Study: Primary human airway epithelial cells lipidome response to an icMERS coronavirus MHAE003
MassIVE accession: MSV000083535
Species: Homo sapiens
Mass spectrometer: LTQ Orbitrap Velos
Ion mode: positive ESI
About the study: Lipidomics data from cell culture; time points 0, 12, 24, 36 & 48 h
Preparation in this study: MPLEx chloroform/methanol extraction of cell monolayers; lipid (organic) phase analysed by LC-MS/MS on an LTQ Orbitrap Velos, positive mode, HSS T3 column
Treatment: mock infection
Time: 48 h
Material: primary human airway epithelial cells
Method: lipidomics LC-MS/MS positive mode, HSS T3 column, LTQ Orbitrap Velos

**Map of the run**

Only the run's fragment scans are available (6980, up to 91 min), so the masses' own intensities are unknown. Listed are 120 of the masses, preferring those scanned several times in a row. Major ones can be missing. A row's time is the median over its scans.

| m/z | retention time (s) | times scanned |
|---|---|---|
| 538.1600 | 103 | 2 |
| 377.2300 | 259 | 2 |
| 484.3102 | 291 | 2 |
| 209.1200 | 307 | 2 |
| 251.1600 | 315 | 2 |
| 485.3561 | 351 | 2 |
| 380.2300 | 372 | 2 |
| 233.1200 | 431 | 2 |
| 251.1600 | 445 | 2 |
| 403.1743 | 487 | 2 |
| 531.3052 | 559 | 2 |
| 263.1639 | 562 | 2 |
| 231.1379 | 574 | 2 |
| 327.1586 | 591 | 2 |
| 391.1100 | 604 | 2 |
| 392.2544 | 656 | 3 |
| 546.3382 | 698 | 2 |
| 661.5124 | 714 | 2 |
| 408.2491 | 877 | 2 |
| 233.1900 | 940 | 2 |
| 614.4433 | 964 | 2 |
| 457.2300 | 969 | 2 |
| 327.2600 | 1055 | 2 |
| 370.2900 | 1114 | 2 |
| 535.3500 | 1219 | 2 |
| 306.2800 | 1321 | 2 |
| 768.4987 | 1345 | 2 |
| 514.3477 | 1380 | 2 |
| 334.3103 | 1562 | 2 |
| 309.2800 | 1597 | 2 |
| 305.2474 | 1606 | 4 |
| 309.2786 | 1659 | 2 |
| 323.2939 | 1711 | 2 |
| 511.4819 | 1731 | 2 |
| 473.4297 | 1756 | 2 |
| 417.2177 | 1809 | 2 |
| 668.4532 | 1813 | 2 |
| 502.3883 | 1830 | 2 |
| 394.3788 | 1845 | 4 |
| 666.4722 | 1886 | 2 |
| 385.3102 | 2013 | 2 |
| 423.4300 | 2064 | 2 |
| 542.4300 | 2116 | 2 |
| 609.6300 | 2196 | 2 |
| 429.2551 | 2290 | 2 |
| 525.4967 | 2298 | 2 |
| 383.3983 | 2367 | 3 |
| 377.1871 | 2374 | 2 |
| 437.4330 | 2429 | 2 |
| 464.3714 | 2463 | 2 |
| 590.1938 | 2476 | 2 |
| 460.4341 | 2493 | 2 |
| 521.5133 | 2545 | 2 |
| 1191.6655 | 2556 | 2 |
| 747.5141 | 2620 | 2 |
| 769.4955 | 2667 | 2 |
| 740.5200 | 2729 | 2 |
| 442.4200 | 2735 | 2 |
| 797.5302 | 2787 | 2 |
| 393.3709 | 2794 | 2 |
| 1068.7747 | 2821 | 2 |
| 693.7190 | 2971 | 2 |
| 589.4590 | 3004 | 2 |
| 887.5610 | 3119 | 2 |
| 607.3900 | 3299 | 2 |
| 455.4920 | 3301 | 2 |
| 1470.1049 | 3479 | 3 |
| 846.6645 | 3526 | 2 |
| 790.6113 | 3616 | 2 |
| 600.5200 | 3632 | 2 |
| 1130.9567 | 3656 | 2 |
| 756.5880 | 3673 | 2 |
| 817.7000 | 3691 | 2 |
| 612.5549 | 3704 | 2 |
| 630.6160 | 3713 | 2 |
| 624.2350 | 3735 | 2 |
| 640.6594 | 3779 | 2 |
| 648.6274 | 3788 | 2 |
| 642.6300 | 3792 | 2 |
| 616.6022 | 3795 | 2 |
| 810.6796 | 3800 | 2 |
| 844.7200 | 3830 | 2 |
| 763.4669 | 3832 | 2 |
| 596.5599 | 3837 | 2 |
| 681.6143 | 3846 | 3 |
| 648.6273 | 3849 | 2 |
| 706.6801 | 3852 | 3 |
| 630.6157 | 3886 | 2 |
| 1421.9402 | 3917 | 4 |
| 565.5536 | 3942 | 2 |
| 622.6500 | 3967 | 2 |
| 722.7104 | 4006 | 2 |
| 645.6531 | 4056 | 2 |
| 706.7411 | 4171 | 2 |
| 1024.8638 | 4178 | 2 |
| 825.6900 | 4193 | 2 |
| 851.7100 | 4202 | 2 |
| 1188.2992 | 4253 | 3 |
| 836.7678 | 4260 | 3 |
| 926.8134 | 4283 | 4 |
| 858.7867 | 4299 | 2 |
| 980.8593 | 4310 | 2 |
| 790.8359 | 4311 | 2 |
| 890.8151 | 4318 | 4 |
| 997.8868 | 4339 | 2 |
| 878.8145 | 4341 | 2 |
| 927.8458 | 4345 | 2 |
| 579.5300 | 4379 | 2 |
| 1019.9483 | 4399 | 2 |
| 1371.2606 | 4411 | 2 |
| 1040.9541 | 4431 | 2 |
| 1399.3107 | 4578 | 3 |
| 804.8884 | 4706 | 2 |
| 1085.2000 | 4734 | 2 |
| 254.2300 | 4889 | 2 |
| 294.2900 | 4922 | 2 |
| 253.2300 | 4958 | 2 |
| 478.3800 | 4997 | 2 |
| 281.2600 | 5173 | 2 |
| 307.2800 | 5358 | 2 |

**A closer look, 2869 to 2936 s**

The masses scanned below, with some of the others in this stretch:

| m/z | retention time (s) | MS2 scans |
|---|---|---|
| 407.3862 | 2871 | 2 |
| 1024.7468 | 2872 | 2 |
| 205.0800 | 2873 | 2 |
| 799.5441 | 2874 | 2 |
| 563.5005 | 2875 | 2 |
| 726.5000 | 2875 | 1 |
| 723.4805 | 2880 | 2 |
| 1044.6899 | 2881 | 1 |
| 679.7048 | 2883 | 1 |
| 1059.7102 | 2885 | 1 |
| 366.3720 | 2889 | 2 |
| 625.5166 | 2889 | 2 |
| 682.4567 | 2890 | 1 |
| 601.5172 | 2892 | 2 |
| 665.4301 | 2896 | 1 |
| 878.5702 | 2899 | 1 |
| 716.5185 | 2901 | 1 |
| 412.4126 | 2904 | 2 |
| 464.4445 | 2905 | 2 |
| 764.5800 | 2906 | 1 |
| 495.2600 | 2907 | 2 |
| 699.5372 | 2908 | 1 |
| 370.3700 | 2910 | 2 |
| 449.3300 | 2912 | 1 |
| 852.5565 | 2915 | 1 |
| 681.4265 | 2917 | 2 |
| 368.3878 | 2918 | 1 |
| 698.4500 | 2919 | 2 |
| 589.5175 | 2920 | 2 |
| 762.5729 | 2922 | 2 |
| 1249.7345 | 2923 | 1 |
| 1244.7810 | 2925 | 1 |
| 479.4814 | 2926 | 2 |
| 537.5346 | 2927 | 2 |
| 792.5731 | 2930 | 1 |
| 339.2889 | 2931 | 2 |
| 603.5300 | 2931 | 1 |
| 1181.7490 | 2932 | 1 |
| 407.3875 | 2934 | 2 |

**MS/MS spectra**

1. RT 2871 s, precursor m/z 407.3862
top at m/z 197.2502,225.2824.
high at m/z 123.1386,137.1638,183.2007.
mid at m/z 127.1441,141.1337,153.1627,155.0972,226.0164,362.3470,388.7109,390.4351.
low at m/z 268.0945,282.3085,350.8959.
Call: The ion is C27H51O2+. This scan alone may not settle the call. Much of the strong signal is not assigned to this ion.

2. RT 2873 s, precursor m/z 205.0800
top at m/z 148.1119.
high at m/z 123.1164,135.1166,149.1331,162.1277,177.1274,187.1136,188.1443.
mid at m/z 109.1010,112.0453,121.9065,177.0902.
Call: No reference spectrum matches. No formula scored well.

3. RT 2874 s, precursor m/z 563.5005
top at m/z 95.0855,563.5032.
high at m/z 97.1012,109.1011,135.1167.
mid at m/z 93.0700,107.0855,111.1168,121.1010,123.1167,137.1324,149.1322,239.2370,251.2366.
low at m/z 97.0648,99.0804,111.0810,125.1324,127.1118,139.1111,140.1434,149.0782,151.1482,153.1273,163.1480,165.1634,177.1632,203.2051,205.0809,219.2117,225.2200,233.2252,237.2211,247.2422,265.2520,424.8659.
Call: Tentative composition C36H67O4+.
Peak assignments: 93.0700 C7H9+; 95.0855 C7H11+; 97.1012 C7H13+; 107.0855 C8H11+; 109.1011 C8H13+; 111.0810 C7H11O+; 111.1168 C8H15+; 121.1010 C9H13+; 123.1167 C9H15+; 125.1324 C9H17+; 135.1167 C10H15+; 137.1324 C10H17+; 149.1322 C11H17+; 151.1482 C11H19+; 153.1273 C10H17O+; 163.1480 C12H19+; 165.1634 C12H21+; 225.2200 C15H29O+; 233.2252 C17H29+; 237.2211 C16H29O+; 239.2370 C16H31O+; 251.2366 C17H31O+; 265.2520 C18H33O+; 563.5032 C36H67O4+ precursor

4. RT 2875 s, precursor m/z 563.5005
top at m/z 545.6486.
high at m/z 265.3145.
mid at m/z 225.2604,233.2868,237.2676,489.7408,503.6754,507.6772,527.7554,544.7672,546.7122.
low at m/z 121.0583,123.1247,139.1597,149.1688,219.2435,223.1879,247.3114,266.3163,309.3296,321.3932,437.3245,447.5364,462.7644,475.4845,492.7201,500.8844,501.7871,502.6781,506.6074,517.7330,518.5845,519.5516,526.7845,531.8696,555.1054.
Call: The ion is C36H67O4+. This scan alone may not settle the call.

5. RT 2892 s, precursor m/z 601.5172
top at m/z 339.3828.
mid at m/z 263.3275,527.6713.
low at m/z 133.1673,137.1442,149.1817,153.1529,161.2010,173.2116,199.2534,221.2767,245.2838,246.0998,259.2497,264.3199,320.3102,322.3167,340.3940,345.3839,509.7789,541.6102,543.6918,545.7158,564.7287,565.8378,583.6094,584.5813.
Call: Tentative composition C39H69O4+. This scan alone may not settle the call.

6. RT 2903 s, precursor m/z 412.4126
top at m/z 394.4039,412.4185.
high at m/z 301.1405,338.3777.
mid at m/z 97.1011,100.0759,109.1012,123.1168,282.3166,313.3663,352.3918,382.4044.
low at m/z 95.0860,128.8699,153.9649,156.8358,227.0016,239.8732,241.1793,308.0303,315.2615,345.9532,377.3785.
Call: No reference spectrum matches. No formula scored well. Precursor loses H2O to 394.4039, CH2O to 382.4044, C2H4O2 to 352.3918. Low-mass fragments fit 123.1168 C9H15+, 109.1012 C8H13+, 97.1011 C7H13+, 95.0860 C7H11+.

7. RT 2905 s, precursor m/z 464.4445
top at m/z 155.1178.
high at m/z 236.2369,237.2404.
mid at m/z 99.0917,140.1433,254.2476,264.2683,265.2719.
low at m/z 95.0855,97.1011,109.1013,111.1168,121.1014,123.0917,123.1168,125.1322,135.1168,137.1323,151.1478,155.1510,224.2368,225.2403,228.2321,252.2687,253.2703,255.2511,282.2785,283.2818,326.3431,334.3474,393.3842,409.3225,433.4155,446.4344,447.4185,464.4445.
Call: Tentative composition C30H58NO2+. Much of the strong signal is not assigned to this ion.

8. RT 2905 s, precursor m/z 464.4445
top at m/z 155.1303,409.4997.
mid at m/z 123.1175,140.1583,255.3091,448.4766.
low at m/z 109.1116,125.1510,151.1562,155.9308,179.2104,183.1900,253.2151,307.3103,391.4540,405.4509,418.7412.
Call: Tentative composition C30H58NO2+. This scan alone may not settle the call.

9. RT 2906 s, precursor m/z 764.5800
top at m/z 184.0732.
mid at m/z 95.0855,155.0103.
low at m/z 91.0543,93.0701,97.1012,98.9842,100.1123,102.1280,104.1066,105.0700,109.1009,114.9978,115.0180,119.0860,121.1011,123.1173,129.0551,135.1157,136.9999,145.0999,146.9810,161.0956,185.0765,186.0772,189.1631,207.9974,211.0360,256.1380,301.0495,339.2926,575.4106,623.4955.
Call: A weak lead: PS O-35:0, C41H82NO9P, [M+H]+. Confidence 0.58.
Peak assignments: 93.0701 C7H9+; 95.0855 C7H11+; 98.9842 H4O4P+; 100.1123 C6H14N+; 102.1280 C6H16N+; 109.1009 C8H13+; 121.1011 C9H13+; 135.1157 C10H15+; 155.0103 C3H8O5P+; 184.0732 C5H15NO4P+; 211.0360 C6H12O6P+

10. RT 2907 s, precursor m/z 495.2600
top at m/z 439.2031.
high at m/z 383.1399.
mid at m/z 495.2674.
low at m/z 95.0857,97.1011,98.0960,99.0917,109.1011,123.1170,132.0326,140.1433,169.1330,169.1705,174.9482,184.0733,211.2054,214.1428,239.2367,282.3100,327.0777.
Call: Tentatively tris(4-tert-butylphenyl) phosphate, CC(C)(C)c1ccc(OP(=O)(Oc2ccc(C(C)(C)C)cc2)Oc2ccc(C(C)(C)C)cc2)cc1 (C30H39O4P, [M+H]+). Confidence 0.50.
Ranked candidates for C30H39O4P [M+H]+: 50% tris(4-tert-butylphenyl) phosphate, CC(C)(C)c1ccc(OP(=O)(Oc2ccc(C(C)(C)C)cc2)Oc2ccc(C(C)(C)C)cc2)cc1; 9% Tris(tert-butylphenyl) phosphate, CC(C)(C)c1ccccc1OP(=O)(Oc1ccccc1C(C)(C)C)Oc1ccccc1C(C)(C)C; 6% tris[4-(2-methylpropyl)phenyl] phosphate, CC(C)Cc1ccc(OP(=O)(Oc2ccc(CC(C)C)cc2)Oc2ccc(CC(C)C)cc2)cc1; 35% other
Peak assignments: 95.0857 C7H11+; 383.1399 C22H24O4P+; 439.2031 C26H32O4P+; 495.2674 C30H40O4P+ precursor

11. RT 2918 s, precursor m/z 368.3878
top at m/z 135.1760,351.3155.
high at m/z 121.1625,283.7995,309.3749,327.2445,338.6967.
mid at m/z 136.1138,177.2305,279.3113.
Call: Tentative composition C24H50NO+. Much of the strong signal is not assigned to this ion.

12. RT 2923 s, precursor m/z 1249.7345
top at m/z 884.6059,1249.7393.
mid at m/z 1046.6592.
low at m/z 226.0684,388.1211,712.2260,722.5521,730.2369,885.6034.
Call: Tentatively CCCCCCCCCCCCCC=CC(O)C(COC1OC(CO)C(OC2OC(CO)C(OC3OC(CO)C(O)C(O)C3NC(C)=O)C(OC3OC(CO)C(O)C(O)C3O)C2O)C(O)C1O)NC(=O)CCCCCCCCCCCCCCC or a related isomer (C60H110N2O23, [M+Na]+). Confidence 0.52. Likely class: Sphingolipids.
Peak assignments: 1046.6592 C52H97NNaO18+; 1249.7393 C60H110N2NaO23+ precursor

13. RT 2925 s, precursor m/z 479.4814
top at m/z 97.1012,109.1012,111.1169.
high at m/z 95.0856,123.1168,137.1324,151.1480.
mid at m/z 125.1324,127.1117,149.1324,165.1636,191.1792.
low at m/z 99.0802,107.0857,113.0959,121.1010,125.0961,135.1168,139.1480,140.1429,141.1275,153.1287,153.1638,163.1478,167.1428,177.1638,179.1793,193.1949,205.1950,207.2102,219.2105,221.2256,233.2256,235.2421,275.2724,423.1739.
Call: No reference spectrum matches. Tentative formulas, best first: C32H63O2+, score 0.75. If C32H63O2+: peaks explained: 193.1949 C14H25+, 191.1792 C14H23+, 179.1793 C13H23+, 177.1638 C13H21+, 165.1636 C12H21+, 163.1478 C12H19+, 151.1480 C11H19+, 149.1324 C11H17+, 139.1480 C10H19+, 137.1324 C10H17+, 135.1168 C10H15+, 127.1117 C8H15O+, 125.1324 C9H17+, 123.1168 C9H15+, 121.1010 C9H13+, 111.1169 C8H15+, 109.1012 C8H13+, 97.1012 C7H13+, 95.0856 C7H11+.

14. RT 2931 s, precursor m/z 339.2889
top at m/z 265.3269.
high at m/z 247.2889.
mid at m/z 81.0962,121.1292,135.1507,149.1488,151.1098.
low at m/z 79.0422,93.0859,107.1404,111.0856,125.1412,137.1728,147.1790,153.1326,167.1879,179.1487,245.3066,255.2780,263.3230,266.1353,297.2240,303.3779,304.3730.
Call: The ion is C21H39O3+. This scan alone may not settle the call. Much of the strong signal is not assigned to this ion.

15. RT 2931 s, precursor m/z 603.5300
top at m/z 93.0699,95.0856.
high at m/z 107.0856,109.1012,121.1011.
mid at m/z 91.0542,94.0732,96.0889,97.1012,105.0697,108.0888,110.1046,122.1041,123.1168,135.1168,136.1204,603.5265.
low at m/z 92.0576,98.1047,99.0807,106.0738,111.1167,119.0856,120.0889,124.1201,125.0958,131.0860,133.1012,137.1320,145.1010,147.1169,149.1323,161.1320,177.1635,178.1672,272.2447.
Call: Precursor ion composition C39H71O4+; no structure assigned.
Peak assignments: 91.0542 C7H7+; 93.0699 C7H9+; 95.0856 C7H11+; 97.1012 C7H13+; 99.0807 C6H11O+; 105.0697 C8H9+; 107.0856 C8H11+; 109.1012 C8H13+; 111.1167 C8H15+; 119.0856 C9H11+; 121.1011 C9H13+; 123.1168 C9H15+; 125.0958 C8H13O+; 131.0860 C10H11+; 133.1012 C10H13+; 135.1168 C10H15+; 137.1320 C10H17+; 145.1010 C11H13+; 147.1169 C11H15+; 149.1323 C11H17+; 161.1320 C12H17+; 177.1635 C13H21+

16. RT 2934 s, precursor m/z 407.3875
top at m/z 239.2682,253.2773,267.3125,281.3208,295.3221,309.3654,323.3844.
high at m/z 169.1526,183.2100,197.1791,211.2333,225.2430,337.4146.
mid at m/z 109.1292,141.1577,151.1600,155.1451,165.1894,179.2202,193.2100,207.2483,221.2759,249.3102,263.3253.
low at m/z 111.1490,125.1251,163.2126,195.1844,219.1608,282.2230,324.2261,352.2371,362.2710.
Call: The ion is C27H51O2+. This scan alone may not settle the call. Much of the strong signal is not assigned to this ion.

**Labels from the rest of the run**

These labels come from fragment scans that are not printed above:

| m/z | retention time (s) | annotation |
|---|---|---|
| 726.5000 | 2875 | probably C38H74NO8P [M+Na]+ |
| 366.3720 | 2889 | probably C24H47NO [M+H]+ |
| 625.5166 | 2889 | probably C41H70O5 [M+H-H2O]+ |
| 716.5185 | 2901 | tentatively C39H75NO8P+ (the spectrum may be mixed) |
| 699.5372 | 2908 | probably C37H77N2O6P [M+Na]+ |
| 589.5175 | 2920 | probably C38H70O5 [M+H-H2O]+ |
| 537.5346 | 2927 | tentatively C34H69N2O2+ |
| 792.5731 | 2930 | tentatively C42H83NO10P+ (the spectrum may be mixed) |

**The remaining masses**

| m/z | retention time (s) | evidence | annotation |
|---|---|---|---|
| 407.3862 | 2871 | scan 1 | probably C27H51O2+ (the spectrum may be mixed) |
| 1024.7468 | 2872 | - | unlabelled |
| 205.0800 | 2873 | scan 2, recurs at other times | unlabelled (perhaps background, or a peak's tail) |
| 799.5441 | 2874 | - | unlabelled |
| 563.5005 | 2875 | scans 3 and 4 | tentatively C36H67O4+ |
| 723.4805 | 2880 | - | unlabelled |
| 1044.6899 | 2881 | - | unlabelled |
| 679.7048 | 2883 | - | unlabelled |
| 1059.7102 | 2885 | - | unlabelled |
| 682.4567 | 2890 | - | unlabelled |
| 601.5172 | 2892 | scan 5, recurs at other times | tentatively C39H69O4+ (perhaps background, or a peak's tail) |
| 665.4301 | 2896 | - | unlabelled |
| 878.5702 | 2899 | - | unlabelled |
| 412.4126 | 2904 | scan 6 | unlabelled |
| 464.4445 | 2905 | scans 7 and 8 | tentatively C30H58NO2+ (the spectrum may be mixed) |
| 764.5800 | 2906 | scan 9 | tentatively PS O-35:0, C41H82NO9P [M+H]+ |
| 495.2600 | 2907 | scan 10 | tentatively tris(4-tert-butylphenyl) phosphate, C30H39O4P [M+H]+, usually a lab contaminant |
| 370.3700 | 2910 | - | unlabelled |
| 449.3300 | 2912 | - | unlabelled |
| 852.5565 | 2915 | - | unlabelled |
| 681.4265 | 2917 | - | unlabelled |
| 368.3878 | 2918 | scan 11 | tentatively C24H50NO+ (the spectrum may be mixed) |
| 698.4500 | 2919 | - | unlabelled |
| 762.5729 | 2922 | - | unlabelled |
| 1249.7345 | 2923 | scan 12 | tentatively CCCCCCCCCCCCCC=CC(O)C(COC1OC(CO)C(OC2OC(CO)C(OC3OC(CO)C(O)C(O)C3NC(C)=O)C(OC3OC(CO)C(O)C(O)C3O)C2O)C(O)C1O)NC(=O)CCCCCCCCCCCCCCC or an isomer, C60H110N2O23 [M+Na]+ |
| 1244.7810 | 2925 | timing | probably [M+NH4]+ of the molecule that gives 1249.7345 (C60H110N2O23) |
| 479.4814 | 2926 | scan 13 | unlabelled |
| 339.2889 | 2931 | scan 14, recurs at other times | probably C21H39O3+ (the spectrum may be mixed) (perhaps background, or a peak's tail) |
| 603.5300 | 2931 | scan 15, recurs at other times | C39H71O4+ (perhaps background, or a peak's tail) |
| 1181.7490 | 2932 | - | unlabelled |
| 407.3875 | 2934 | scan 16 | probably C27H51O2+ (the spectrum may be mixed) |

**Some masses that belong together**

- At 2923 s, 2 masses probably come from one molecule, tentatively CCCCCCCCCCCCCC=CC(O)C(COC1OC(CO)C(OC2OC(CO)C(OC3OC(CO)C(O)C(O)C3NC(C)=O)C(OC3OC(CO)C(O)C(O)C3O)C2O)C(O)C1O)NC(=O)CCCCCCCCCCCCCCC or an isomer (C60H110N2O23): 1249.7345 [M+Na]+ and 1244.7810 [M+NH4]+.